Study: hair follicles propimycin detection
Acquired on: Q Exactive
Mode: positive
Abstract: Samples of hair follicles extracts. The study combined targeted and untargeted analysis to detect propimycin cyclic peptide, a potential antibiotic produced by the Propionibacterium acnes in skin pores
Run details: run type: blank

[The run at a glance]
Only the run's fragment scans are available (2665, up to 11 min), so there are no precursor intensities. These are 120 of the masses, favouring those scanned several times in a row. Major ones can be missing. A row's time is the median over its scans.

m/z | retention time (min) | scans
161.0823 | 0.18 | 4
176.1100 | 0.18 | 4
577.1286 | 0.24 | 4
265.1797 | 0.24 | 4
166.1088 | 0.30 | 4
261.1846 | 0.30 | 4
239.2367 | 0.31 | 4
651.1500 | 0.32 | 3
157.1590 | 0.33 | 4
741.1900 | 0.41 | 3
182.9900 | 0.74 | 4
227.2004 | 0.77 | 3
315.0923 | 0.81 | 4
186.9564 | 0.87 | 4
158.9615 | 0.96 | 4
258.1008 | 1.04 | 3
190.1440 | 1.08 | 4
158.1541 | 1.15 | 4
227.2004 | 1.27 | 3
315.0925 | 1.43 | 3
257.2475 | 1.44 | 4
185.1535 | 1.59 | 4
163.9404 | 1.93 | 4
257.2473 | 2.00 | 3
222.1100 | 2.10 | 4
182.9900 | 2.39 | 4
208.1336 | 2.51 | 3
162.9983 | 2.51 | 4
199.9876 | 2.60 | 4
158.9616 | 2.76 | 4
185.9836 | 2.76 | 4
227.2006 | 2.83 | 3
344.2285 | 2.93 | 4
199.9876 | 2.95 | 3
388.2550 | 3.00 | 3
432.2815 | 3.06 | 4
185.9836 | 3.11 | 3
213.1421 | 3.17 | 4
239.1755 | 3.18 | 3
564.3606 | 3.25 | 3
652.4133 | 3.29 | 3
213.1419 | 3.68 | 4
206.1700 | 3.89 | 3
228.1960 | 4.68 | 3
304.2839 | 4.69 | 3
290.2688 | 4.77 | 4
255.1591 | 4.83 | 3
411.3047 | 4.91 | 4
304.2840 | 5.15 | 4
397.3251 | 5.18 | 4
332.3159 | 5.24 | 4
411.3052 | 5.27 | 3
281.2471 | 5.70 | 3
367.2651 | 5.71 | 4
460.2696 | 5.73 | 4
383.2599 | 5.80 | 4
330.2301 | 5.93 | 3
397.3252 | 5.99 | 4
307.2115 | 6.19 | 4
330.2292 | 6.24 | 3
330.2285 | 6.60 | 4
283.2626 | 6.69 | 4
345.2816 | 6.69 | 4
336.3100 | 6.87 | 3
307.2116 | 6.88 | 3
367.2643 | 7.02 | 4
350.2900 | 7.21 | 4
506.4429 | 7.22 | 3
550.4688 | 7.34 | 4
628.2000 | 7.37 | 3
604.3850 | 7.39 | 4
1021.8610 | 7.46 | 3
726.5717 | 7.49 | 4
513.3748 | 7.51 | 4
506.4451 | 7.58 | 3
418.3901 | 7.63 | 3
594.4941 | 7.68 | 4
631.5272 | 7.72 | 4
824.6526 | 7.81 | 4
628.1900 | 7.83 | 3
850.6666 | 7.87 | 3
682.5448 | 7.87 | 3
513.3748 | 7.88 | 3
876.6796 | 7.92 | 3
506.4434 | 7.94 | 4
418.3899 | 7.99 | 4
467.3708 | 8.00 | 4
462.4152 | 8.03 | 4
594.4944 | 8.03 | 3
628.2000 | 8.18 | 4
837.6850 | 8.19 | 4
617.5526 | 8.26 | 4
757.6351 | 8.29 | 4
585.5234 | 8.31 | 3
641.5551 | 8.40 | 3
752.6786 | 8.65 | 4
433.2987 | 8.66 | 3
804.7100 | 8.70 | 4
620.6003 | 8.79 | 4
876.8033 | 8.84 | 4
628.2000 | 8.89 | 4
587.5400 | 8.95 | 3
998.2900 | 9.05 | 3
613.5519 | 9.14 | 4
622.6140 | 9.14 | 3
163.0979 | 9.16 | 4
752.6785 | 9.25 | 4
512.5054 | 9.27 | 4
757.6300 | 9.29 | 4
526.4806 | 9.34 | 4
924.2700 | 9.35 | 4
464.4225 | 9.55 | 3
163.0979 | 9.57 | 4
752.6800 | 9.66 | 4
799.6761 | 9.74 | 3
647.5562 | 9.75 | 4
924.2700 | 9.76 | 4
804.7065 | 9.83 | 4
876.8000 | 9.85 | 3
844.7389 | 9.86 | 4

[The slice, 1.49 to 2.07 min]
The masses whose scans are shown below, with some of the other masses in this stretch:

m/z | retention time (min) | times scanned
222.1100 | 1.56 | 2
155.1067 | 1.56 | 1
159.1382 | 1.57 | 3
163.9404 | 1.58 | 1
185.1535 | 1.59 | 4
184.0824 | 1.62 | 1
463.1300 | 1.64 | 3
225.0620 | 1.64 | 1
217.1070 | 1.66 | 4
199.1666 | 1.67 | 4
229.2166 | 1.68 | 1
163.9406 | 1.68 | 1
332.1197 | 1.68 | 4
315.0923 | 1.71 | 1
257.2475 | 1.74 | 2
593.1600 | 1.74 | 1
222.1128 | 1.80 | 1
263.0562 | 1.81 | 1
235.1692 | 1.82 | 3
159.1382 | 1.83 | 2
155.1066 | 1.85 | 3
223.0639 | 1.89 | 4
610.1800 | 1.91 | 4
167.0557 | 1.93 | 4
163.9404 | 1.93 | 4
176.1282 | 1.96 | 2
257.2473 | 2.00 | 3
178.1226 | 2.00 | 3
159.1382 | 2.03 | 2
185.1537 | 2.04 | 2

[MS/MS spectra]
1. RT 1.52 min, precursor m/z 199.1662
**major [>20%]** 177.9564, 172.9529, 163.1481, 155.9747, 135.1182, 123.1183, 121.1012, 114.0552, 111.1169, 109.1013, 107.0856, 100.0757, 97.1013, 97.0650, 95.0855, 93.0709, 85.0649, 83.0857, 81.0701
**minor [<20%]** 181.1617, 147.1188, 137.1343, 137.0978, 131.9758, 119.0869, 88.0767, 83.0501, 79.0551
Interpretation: No confident match or formula.

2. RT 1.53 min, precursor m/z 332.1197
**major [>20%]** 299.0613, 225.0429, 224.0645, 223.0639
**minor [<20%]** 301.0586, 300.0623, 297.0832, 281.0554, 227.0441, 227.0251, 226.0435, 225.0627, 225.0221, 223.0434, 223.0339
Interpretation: Reads as siloxane background ion.

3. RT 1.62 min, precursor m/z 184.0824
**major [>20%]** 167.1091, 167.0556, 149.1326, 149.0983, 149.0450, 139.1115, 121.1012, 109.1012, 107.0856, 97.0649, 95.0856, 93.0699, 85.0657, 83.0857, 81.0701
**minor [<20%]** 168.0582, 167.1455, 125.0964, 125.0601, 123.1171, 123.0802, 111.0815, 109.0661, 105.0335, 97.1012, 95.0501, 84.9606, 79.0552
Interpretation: Mass differences fit NH3 to 167.0556, H2O + NH3 to 149.0450.

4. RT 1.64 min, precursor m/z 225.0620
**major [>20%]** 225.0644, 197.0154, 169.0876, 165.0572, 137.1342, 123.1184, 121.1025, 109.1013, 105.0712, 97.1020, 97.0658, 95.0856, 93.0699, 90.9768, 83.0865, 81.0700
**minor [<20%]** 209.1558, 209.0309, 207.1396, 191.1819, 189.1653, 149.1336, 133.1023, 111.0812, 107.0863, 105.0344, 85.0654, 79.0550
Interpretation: Low-mass fragments fit 79.0550 C6H7+. Tentative formulas, best first: C8H17O3S2+, score 0.23.

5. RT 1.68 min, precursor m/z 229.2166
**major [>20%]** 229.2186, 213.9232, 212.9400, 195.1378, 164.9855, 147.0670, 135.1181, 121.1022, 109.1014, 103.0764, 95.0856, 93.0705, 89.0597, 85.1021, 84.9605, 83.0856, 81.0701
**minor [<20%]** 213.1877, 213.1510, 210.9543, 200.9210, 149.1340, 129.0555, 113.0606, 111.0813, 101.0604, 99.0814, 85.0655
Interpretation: Composition C14H29O2+; not identified further.
Peak formulas, by exact mass:
- m/z 229.2186 C14H29O2+ precursor
- m/z 149.1340 C11H17+
- m/z 121.1022 C9H13+
- m/z 111.0813 C7H11O+
- m/z 109.1014 C8H13+
- m/z 103.0764 C5H11O2+
- m/z 101.0604 C5H9O2+
- m/z 99.0814 C6H11O+
- m/z 95.0856 C7H11+
- m/z 93.0705 C7H9+
- m/z 85.1021 C6H13+
- m/z 85.0655 C5H9O+
- m/z 83.0856 C6H11+
- m/z 81.0701 C6H9+

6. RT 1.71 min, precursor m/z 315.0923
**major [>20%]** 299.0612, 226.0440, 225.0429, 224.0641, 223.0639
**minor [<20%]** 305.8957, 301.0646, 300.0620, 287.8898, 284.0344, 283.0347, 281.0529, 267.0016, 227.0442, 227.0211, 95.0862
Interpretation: Reads as siloxane background ion.

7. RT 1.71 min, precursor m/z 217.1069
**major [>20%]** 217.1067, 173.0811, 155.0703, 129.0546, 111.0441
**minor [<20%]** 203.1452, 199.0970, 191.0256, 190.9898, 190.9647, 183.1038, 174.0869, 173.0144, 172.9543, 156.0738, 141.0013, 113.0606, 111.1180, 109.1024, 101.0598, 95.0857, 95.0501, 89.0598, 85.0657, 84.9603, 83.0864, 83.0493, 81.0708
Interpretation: Composition C10H17O5+; not identified further.
Peak formulas, by exact mass:
- m/z 217.1067 C10H17O5+ precursor
- m/z 199.0970 C10H15O4+
- m/z 173.0811 C8H13O4+
- m/z 155.0703 C8H11O3+
- m/z 129.0546 C6H9O3+
- m/z 111.0441 C6H7O2+
- m/z 109.1024 C8H13+
- m/z 101.0598 C5H9O2+
- m/z 95.0857 C7H11+
- m/z 95.0501 C6H7O+
- m/z 89.0598 C4H9O2+
- m/z 85.0657 C5H9O+
- m/z 83.0864 C6H11+
- m/z 83.0493 C5H7O+
- m/z 81.0708 C6H9+

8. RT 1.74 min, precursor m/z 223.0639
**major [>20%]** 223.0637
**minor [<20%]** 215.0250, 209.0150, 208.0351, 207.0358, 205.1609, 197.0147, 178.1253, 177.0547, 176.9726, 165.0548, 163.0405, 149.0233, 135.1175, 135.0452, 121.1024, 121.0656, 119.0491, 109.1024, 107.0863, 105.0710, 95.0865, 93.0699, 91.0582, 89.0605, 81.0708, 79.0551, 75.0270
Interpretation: Low-mass fragments fit 107.0863 C8H11+, 95.0865 C7H11+, 89.0605 C4H9O2+, 81.0708 C6H9+, 79.0551 C6H7+.

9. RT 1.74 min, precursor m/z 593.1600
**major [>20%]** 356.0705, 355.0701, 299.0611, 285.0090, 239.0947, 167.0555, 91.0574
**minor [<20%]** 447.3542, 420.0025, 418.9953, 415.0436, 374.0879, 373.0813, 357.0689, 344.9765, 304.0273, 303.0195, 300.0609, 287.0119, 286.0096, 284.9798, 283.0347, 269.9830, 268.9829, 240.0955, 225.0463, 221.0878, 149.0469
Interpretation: Reads as siloxane background ion.

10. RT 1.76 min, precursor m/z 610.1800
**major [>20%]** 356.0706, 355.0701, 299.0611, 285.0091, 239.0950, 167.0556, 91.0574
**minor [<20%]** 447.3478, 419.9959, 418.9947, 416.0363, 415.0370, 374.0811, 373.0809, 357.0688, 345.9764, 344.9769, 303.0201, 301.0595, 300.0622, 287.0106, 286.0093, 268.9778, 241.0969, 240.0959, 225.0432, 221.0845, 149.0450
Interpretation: Reads as siloxane background ion.

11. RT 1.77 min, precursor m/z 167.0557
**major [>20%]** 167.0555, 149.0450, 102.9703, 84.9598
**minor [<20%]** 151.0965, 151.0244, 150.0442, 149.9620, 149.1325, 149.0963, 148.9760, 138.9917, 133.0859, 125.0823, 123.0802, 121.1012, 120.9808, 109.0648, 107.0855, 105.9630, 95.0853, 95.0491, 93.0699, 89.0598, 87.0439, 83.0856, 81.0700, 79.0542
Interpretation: Mass differences fit H2O to 149.0450. Low-mass fragments fit 89.0598 C4H9O2+.

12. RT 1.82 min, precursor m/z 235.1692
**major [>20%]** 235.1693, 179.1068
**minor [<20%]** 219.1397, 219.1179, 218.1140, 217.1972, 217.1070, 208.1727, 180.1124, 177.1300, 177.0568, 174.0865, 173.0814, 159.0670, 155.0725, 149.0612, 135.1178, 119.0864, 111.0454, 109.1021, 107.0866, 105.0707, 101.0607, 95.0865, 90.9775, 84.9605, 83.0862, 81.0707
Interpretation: Composition C13H24NaO2+; not identified further. This ion alone may not settle the call.

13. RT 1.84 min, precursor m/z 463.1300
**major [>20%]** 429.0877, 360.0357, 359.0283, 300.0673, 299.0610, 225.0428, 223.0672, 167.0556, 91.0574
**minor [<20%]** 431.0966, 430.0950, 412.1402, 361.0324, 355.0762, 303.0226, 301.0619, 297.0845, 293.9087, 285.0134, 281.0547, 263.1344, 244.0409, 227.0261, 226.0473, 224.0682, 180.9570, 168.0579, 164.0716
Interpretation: Reads as siloxane background ion.

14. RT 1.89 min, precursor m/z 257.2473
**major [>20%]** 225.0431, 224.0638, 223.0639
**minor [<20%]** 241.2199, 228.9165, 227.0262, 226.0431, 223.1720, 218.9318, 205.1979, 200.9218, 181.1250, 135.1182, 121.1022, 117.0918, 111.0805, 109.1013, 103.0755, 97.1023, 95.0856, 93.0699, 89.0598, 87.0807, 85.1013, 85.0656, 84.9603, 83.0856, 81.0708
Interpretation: C16H33O2+; most likely C16H32O2 as [M+H]+. No structure assigned. Much of the strong signal is not assigned to this ion.

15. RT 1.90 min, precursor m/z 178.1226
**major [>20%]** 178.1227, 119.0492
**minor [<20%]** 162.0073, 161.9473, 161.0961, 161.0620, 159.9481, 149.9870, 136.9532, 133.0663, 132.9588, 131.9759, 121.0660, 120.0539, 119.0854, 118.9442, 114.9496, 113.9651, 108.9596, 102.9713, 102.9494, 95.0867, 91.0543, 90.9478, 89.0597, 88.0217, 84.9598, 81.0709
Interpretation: Best ion formula, uncertain: C11H16NO+.

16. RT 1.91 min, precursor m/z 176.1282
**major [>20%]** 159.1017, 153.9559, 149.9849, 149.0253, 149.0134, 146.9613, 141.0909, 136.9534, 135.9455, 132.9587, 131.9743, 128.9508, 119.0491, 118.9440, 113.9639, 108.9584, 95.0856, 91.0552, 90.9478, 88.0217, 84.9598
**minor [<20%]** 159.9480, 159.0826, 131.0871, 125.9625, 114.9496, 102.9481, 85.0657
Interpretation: C8H18NO3+; most likely C8H14O3 as [M+NH4]+. No structure assigned. Much of the strong signal is not assigned to this ion.

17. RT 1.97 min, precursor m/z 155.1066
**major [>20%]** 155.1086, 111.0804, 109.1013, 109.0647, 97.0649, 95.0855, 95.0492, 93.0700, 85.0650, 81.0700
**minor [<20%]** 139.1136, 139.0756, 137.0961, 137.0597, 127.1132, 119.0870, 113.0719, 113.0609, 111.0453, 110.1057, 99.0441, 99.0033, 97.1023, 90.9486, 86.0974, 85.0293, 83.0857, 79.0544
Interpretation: Mass differences fit CH2O2 to 109.1013, C2H6O to 109.0647, C4H8 to 99.0441, C2H4O2 to 95.0855. Low-mass fragments fit 127.1132 C8H15O+, 113.0719 C5H9N2O+, 97.1023 C7H13+, 86.0974 C5H12N+, 85.0293 C4H5O2+, 83.0857 C6H11+.

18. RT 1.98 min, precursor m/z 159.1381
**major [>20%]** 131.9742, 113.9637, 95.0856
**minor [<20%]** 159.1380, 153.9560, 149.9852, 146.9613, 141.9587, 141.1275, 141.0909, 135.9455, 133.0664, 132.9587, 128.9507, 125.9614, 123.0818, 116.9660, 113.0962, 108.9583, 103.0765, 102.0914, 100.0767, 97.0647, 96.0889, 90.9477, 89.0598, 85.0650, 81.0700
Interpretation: C9H19O2+; most likely C9H18O2 as [M+H]+. No structure assigned. Much of the strong signal is not assigned to this ion.

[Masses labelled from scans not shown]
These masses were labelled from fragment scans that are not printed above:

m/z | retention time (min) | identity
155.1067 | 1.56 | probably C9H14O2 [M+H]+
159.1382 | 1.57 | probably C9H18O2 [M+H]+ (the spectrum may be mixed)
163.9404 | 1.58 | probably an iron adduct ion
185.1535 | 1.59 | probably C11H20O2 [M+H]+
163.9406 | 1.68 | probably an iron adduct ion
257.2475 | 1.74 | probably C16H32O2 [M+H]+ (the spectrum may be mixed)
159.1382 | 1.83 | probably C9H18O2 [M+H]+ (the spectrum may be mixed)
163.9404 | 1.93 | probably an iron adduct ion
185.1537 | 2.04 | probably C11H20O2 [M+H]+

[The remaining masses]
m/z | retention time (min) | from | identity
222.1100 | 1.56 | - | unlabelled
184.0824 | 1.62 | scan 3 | unlabelled
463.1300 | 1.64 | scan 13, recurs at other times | probably a siloxane background ion (perhaps background, or a peak's tail)
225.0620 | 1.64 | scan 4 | unlabelled
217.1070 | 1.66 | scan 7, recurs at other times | C10H17O5+ (perhaps background, or a peak's tail)
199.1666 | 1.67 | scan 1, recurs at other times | unlabelled (perhaps background, or a peak's tail)
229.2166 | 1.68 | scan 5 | C14H29O2+
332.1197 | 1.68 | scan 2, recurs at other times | probably a siloxane background ion (perhaps background, or a peak's tail)
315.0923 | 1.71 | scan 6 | probably a siloxane background ion
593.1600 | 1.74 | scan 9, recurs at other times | probably a siloxane background ion (perhaps background, or a peak's tail)
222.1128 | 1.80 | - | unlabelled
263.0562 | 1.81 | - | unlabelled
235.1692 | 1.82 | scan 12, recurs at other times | probably C13H24NaO2+ (perhaps background, or a peak's tail)
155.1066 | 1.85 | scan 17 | unlabelled
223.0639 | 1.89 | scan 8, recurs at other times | unlabelled (perhaps background, or a peak's tail)
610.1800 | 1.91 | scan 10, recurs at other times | probably a siloxane background ion (perhaps background, or a peak's tail)
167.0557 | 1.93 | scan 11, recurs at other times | unlabelled (perhaps background, or a peak's tail)
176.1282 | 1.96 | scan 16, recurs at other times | probably C8H14O3 [M+NH4]+ (the spectrum may be mixed) (perhaps background, or a peak's tail)
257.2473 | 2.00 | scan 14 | probably C16H32O2 [M+H]+ (the spectrum may be mixed)
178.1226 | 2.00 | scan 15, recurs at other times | tentatively C11H16NO+ (perhaps background, or a peak's tail)
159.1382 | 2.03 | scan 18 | probably C9H18O2 [M+H]+ (the spectrum may be mixed)